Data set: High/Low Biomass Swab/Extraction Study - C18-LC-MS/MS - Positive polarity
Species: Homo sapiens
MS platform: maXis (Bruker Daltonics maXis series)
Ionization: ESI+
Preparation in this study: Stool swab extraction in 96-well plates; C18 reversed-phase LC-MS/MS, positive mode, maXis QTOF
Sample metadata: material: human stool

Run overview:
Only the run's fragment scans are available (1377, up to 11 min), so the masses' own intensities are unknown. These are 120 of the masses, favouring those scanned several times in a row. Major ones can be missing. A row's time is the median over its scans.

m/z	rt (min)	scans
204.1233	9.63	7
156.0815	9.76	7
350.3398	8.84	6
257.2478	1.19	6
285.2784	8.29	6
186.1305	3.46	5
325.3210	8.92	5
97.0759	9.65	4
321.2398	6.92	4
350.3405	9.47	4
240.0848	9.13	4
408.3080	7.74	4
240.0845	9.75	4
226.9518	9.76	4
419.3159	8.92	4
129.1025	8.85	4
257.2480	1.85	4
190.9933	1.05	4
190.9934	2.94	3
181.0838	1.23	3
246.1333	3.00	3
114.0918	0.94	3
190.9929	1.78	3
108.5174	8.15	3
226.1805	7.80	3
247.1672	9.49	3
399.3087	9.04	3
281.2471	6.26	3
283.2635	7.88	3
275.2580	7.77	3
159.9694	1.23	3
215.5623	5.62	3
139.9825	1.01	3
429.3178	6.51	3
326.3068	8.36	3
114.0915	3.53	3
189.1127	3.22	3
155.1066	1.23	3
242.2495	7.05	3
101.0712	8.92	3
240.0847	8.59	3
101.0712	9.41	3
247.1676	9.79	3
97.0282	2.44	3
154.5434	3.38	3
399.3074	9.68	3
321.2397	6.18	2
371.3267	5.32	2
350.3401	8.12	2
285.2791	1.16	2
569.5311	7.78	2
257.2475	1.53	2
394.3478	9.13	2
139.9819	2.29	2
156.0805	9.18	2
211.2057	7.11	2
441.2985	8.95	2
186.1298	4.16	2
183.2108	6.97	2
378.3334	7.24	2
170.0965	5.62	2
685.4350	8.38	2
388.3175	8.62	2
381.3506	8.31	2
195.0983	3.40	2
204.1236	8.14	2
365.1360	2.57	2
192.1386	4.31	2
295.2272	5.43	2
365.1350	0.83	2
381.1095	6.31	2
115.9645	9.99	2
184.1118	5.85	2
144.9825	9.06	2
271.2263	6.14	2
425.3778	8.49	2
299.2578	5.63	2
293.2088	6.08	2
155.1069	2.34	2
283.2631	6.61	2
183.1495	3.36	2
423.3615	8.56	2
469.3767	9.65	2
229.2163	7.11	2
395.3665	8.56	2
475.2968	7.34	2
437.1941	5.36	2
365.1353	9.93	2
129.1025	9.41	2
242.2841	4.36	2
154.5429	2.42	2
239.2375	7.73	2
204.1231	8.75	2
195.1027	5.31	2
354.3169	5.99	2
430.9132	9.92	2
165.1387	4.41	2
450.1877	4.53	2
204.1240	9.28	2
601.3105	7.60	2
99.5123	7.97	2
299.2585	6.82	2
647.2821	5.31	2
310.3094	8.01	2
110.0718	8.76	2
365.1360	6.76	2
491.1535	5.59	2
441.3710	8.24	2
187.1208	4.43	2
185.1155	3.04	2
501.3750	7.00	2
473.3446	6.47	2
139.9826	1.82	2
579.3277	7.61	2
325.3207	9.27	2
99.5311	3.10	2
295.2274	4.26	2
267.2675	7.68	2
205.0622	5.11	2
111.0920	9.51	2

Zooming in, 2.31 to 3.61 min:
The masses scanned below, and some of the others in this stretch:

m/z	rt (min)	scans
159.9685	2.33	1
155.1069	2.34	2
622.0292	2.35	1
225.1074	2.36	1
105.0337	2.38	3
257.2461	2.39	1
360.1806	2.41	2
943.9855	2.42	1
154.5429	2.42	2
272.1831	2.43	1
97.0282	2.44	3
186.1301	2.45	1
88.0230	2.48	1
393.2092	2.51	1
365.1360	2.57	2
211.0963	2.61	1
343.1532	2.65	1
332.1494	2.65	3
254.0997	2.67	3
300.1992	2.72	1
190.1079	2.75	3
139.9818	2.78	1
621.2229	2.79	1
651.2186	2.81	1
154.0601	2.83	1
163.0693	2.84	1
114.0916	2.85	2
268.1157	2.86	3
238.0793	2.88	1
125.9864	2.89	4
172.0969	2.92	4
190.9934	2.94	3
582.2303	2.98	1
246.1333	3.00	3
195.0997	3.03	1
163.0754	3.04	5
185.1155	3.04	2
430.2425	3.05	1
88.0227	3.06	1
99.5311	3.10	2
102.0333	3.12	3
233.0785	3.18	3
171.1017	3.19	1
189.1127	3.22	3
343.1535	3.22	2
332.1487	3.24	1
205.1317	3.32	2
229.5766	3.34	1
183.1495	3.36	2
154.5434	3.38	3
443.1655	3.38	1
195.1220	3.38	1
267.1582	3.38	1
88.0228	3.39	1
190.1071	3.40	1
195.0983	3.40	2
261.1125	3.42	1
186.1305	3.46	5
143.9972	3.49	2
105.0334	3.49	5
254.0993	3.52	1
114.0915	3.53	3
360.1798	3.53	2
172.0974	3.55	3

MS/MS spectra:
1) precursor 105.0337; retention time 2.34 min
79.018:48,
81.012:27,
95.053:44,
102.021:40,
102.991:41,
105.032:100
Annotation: Best ion formula, uncertain: C7H5O+. Some main peaks are unassigned, so the spectrum may be mixed.

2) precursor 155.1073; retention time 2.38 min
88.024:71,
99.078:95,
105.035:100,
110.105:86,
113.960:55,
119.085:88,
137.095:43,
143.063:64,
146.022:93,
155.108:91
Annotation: C9H15O2+; most likely C9H14O2 as [M+H]+. No structure assigned. Some main peaks are unassigned, so the spectrum may be mixed.

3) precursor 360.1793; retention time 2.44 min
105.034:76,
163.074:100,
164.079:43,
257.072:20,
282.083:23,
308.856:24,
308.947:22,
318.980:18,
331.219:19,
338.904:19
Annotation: Best ion formula, uncertain: C20H26NO5+. This ion alone may not settle the call. Some main peaks are unassigned, so the spectrum may be mixed.

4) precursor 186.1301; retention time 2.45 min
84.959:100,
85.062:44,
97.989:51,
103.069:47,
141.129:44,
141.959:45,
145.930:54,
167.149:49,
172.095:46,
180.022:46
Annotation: No confident match or formula.

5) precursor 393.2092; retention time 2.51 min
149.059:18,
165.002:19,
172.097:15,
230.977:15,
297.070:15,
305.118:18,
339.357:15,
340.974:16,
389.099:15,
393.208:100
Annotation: Best ion formula, uncertain: C16H34NaO9+. This ion alone may not settle the call. Some main peaks are unassigned, so the spectrum may be mixed.

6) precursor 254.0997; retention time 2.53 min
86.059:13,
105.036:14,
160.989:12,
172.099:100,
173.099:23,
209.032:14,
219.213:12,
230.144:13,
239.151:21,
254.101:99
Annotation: Best ion formula, uncertain: C10H17NNaO5+. This ion alone may not settle the call. Some main peaks are unassigned, so the spectrum may be mixed.

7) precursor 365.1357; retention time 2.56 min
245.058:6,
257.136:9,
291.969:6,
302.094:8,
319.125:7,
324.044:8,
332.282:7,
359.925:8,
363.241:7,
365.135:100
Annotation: The ion is C20H22NaO5+. This ion alone may not settle the call.

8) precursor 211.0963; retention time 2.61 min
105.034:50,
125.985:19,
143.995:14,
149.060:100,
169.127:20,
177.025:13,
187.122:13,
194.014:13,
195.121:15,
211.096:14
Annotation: Best ion formula, uncertain: C11H15O4+.

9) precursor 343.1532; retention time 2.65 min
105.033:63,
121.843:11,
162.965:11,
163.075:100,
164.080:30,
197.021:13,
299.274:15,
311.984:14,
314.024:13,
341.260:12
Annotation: Tentatively Di(propylene glycol) dibenzoate, CC(COCC(C)OC(=O)c1ccccc1)OC(=O)c1ccccc1 or a related isomer (C20H22O5, [M+H]+).
Structure candidates for C20H22O5 [M+H]+, most likely first: Di(propylene glycol) dibenzoate, CC(COCC(C)OC(=O)c1ccccc1)OC(=O)c1ccccc1 (0.43); 2-(2-benzoyloxypropoxy)propyl benzoate, CC(COC(=O)c1ccccc1)OCC(C)OC(=O)c1ccccc1 (0.18); 3-(3-benzoyloxypropoxy)propyl benzoate, O=C(OCCCOCCCOC(=O)c1ccccc1)c1ccccc1 (0.09); none of these (0.30)
Peak assignments: 105.033: C7H5O+; 163.075: C10H11O2+ loss of C10H12O3

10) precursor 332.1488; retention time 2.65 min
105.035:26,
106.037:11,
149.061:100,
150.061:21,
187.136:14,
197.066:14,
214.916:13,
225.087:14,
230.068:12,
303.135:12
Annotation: Best ion formula, uncertain: C18H22NO5+. Some main peaks are unassigned, so the spectrum may be mixed.

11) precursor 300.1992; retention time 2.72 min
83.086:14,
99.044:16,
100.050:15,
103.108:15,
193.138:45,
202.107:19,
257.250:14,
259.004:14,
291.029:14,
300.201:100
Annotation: Low-mass fragments fit 83.086 C6H11+.

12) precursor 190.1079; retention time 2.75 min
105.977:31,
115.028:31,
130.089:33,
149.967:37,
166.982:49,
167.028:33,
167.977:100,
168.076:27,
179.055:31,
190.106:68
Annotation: Best ion formula, uncertain: C8H16NO4+. Some main peaks are unassigned, so the spectrum may be mixed.

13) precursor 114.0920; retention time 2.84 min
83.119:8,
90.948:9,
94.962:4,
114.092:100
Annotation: Best ion formula, uncertain: C6H12NO+. A better scan would help confirm this.

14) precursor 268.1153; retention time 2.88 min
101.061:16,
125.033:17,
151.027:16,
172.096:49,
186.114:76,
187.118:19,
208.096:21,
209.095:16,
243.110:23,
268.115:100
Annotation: Best ion formula, uncertain: C11H19NNaO5+. This ion alone may not settle the call.

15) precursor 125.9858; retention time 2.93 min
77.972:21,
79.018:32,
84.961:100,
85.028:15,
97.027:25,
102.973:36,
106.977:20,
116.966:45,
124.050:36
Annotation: Reads as calcium adduct ion (CaC3H4NO2+). A better scan would help confirm this.

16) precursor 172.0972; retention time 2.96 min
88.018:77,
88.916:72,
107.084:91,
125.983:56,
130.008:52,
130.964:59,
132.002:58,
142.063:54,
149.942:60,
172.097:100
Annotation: Best ion formula, uncertain: C8H14NO3+. Some main peaks are unassigned, so the spectrum may be mixed.

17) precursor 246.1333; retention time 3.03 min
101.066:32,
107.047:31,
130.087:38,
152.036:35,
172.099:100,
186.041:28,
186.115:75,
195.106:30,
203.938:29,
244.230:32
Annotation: Best ion formula, uncertain: C11H20NO5+. A better scan would help confirm this. Some main peaks are unassigned, so the spectrum may be mixed.

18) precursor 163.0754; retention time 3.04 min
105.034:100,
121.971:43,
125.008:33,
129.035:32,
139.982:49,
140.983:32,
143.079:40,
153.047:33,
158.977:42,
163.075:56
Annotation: Best ion formula, uncertain: C10H11O2+. Some main peaks are unassigned, so the spectrum may be mixed.

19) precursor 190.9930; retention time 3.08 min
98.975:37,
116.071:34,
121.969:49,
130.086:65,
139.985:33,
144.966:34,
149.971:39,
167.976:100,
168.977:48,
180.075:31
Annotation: No annotation.

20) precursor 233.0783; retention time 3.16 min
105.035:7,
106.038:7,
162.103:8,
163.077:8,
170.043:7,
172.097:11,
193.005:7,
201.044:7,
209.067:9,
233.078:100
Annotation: The ion is C11H14NaO4+. This ion alone may not settle the call.

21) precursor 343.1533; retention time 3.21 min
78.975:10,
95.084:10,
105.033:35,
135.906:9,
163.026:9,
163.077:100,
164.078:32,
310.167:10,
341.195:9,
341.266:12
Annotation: Likely Di(propylene glycol) dibenzoate, CC(COCC(C)OC(=O)c1ccccc1)OC(=O)c1ccccc1 or a close isomer (C20H22O5, [M+H]+).
Structure candidates for C20H22O5 [M+H]+, most likely first: Di(propylene glycol) dibenzoate, CC(COCC(C)OC(=O)c1ccccc1)OC(=O)c1ccccc1 (0.43); 2-(2-benzoyloxypropoxy)propyl benzoate, CC(COC(=O)c1ccccc1)OCC(C)OC(=O)c1ccccc1 (0.05); 3-(3-benzoyloxypropoxy)propyl benzoate, O=C(OCCCOCCCOC(=O)c1ccccc1)c1ccccc1 (0.05); none of these (0.47)
Peak assignments: 95.084: C7H11+; 105.033: C7H5O+; 163.077: C10H11O2+ loss of C10H12O3

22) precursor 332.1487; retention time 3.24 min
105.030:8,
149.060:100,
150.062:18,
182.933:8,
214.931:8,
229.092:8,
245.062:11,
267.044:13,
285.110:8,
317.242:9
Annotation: Best ion formula, uncertain: C18H22NO5+. A better scan would help confirm this.
Peak assignments: 149.060: C9H9O2+ loss of C9H13NO3; 285.110: C17H17O4+ loss of CH5NO

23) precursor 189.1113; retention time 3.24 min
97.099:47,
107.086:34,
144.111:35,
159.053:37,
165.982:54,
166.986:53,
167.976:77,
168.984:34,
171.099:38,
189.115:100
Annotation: Losses from the precursor: H2O to 171.099.

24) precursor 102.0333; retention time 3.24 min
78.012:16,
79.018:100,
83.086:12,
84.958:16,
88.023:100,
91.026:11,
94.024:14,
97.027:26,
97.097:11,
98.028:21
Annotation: Not annotated.

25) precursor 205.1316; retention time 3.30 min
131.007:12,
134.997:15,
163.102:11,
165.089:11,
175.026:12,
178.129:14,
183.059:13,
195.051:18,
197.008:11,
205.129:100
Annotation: Best ion formula, uncertain: C10H18N2NaO+. This ion alone may not settle the call. Some main peaks are unassigned, so the spectrum may be mixed.

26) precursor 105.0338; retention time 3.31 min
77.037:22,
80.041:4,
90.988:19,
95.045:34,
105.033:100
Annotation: The ion is C7H5O+. A better scan would help confirm this.

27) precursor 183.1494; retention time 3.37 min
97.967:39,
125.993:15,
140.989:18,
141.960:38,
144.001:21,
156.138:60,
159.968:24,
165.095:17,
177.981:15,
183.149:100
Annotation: The ion is C10H19N2O+. A better scan would help confirm this. Some main peaks are unassigned, so the spectrum may be mixed.

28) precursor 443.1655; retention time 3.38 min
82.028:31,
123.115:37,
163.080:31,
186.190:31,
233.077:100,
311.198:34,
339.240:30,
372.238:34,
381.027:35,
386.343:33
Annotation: Best ion formula, uncertain: C22H28NaO8+. This ion alone may not settle the call. Some main peaks are unassigned, so the spectrum may be mixed.

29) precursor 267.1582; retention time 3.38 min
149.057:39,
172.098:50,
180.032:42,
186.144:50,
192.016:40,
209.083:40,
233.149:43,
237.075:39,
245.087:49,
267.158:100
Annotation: Best ion formula, uncertain: C15H23O4+. A better scan would help confirm this. Some main peaks are unassigned, so the spectrum may be mixed.

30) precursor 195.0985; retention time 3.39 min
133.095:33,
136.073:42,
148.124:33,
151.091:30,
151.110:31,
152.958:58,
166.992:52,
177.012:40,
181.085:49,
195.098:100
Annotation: Best ion formula, uncertain: C9H16NaO3+. This ion alone may not settle the call. Some main peaks are unassigned, so the spectrum may be mixed.

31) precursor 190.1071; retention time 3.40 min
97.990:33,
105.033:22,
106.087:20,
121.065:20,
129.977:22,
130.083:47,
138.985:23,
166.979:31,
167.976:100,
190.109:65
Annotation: Best ion formula, uncertain: C8H16NO4+. A better scan would help confirm this. Some main peaks are unassigned, so the spectrum may be mixed.

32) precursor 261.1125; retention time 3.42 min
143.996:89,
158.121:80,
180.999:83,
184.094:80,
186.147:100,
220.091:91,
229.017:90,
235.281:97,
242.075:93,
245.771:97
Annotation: Best ion formula, uncertain: C13H18NaO4+. This ion alone may not settle the call. Some main peaks are unassigned, so the spectrum may be mixed.

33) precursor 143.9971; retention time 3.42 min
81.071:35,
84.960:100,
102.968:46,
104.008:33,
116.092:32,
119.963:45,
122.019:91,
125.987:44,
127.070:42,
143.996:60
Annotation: Losses from the precursor: H2O to 125.987.

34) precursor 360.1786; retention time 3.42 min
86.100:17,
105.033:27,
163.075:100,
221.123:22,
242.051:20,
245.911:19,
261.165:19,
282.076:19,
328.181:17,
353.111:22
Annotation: Best ion formula, uncertain: C20H26NO5+. A better scan would help confirm this. Some main peaks are unassigned, so the spectrum may be mixed.

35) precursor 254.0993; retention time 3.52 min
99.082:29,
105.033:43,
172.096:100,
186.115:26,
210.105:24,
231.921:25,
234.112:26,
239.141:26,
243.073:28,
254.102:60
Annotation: Best ion formula, uncertain: C10H17NNaO5+. A better scan would help confirm this. Some main peaks are unassigned, so the spectrum may be mixed.

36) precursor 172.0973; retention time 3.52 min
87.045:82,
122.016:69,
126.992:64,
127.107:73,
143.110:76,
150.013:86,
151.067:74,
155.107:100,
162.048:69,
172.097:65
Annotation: Best ion formula, uncertain: C8H14NO3+. Some main peaks are unassigned, so the spectrum may be mixed.

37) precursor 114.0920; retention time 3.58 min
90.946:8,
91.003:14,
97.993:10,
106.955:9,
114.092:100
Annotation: Best ion formula, uncertain: C6H12NO+. A better scan would help confirm this.

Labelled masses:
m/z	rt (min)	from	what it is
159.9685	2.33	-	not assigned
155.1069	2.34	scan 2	probably C9H14O2 [M+H]+ (the spectrum may be mixed)
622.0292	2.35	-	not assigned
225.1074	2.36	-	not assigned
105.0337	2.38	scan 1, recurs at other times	tentatively C7H5O+ (the spectrum may be mixed) (perhaps background, or a peak's tail)
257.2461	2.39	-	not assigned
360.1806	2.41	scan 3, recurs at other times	tentatively C20H26NO5+ (the spectrum may be mixed) (perhaps background, or a peak's tail)
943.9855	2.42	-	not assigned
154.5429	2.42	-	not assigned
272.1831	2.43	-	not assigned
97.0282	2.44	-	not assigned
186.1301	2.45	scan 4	not assigned
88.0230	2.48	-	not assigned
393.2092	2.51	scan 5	tentatively C16H34NaO9+ (the spectrum may be mixed)
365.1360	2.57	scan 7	probably C20H22NaO5+
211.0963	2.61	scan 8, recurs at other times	tentatively C11H15O4+ (perhaps background, or a peak's tail)
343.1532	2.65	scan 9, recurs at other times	tentatively Di(propylene glycol) dibenzoate or an isomer, C20H22O5 [M+H]+, usually a lab contaminant (perhaps background, or a peak's tail)
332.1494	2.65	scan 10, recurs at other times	tentatively C18H22NO5+ (the spectrum may be mixed) (perhaps background, or a peak's tail)
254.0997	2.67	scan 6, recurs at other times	tentatively C10H17NNaO5+ (the spectrum may be mixed) (perhaps background, or a peak's tail)
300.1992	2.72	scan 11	not assigned
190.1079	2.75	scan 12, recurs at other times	tentatively C8H16NO4+ (the spectrum may be mixed) (perhaps background, or a peak's tail)
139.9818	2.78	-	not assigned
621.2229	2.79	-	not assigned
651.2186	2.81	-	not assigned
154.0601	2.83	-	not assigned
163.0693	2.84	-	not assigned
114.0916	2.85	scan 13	tentatively C6H12NO+
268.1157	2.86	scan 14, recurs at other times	tentatively C11H19NNaO5+ (perhaps background, or a peak's tail)
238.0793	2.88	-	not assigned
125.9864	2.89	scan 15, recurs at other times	probably a calcium adduct ion (perhaps background, or a peak's tail)
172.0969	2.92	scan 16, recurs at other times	tentatively C8H14NO3+ (the spectrum may be mixed) (perhaps background, or a peak's tail)
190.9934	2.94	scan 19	not assigned
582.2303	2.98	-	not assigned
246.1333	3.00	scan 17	tentatively C11H20NO5+ (the spectrum may be mixed)
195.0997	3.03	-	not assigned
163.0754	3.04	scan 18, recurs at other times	tentatively C10H11O2+ (the spectrum may be mixed) (perhaps background, or a peak's tail)
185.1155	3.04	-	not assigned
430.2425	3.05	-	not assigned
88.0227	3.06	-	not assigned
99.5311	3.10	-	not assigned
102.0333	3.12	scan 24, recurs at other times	not assigned (perhaps background, or a peak's tail)
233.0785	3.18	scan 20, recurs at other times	probably C11H14NaO4+ (perhaps background, or a peak's tail)
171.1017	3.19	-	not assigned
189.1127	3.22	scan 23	not assigned
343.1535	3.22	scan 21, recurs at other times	likely Di(propylene glycol) dibenzoate or an isomer, C20H22O5 [M+H]+, usually a lab contaminant (perhaps background, or a peak's tail)
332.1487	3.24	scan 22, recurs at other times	tentatively C18H22NO5+ (perhaps background, or a peak's tail)
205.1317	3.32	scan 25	tentatively C10H18N2NaO+ (the spectrum may be mixed)
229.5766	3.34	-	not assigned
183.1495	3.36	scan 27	probably C10H19N2O+ (the spectrum may be mixed)
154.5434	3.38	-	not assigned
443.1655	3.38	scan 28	tentatively C22H28NaO8+ (the spectrum may be mixed)
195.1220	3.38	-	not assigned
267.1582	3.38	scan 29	tentatively C15H23O4+ (the spectrum may be mixed)
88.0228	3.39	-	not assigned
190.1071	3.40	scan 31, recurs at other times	tentatively C8H16NO4+ (the spectrum may be mixed) (perhaps background, or a peak's tail)
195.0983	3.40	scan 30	tentatively C9H16NaO3+ (the spectrum may be mixed)
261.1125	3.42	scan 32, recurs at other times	tentatively C13H18NaO4+ (the spectrum may be mixed) (perhaps background, or a peak's tail)
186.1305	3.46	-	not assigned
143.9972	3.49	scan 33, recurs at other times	not assigned (perhaps background, or a peak's tail)
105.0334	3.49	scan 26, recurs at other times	probably C7H5O+ (perhaps background, or a peak's tail)
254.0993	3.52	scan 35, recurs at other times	tentatively C10H17NNaO5+ (the spectrum may be mixed) (perhaps background, or a peak's tail)
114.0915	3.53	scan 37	tentatively C6H12NO+
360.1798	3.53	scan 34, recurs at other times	tentatively C20H26NO5+ (the spectrum may be mixed) (perhaps background, or a peak's tail)
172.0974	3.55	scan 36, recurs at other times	tentatively C8H14NO3+ (the spectrum may be mixed) (perhaps background, or a peak's tail)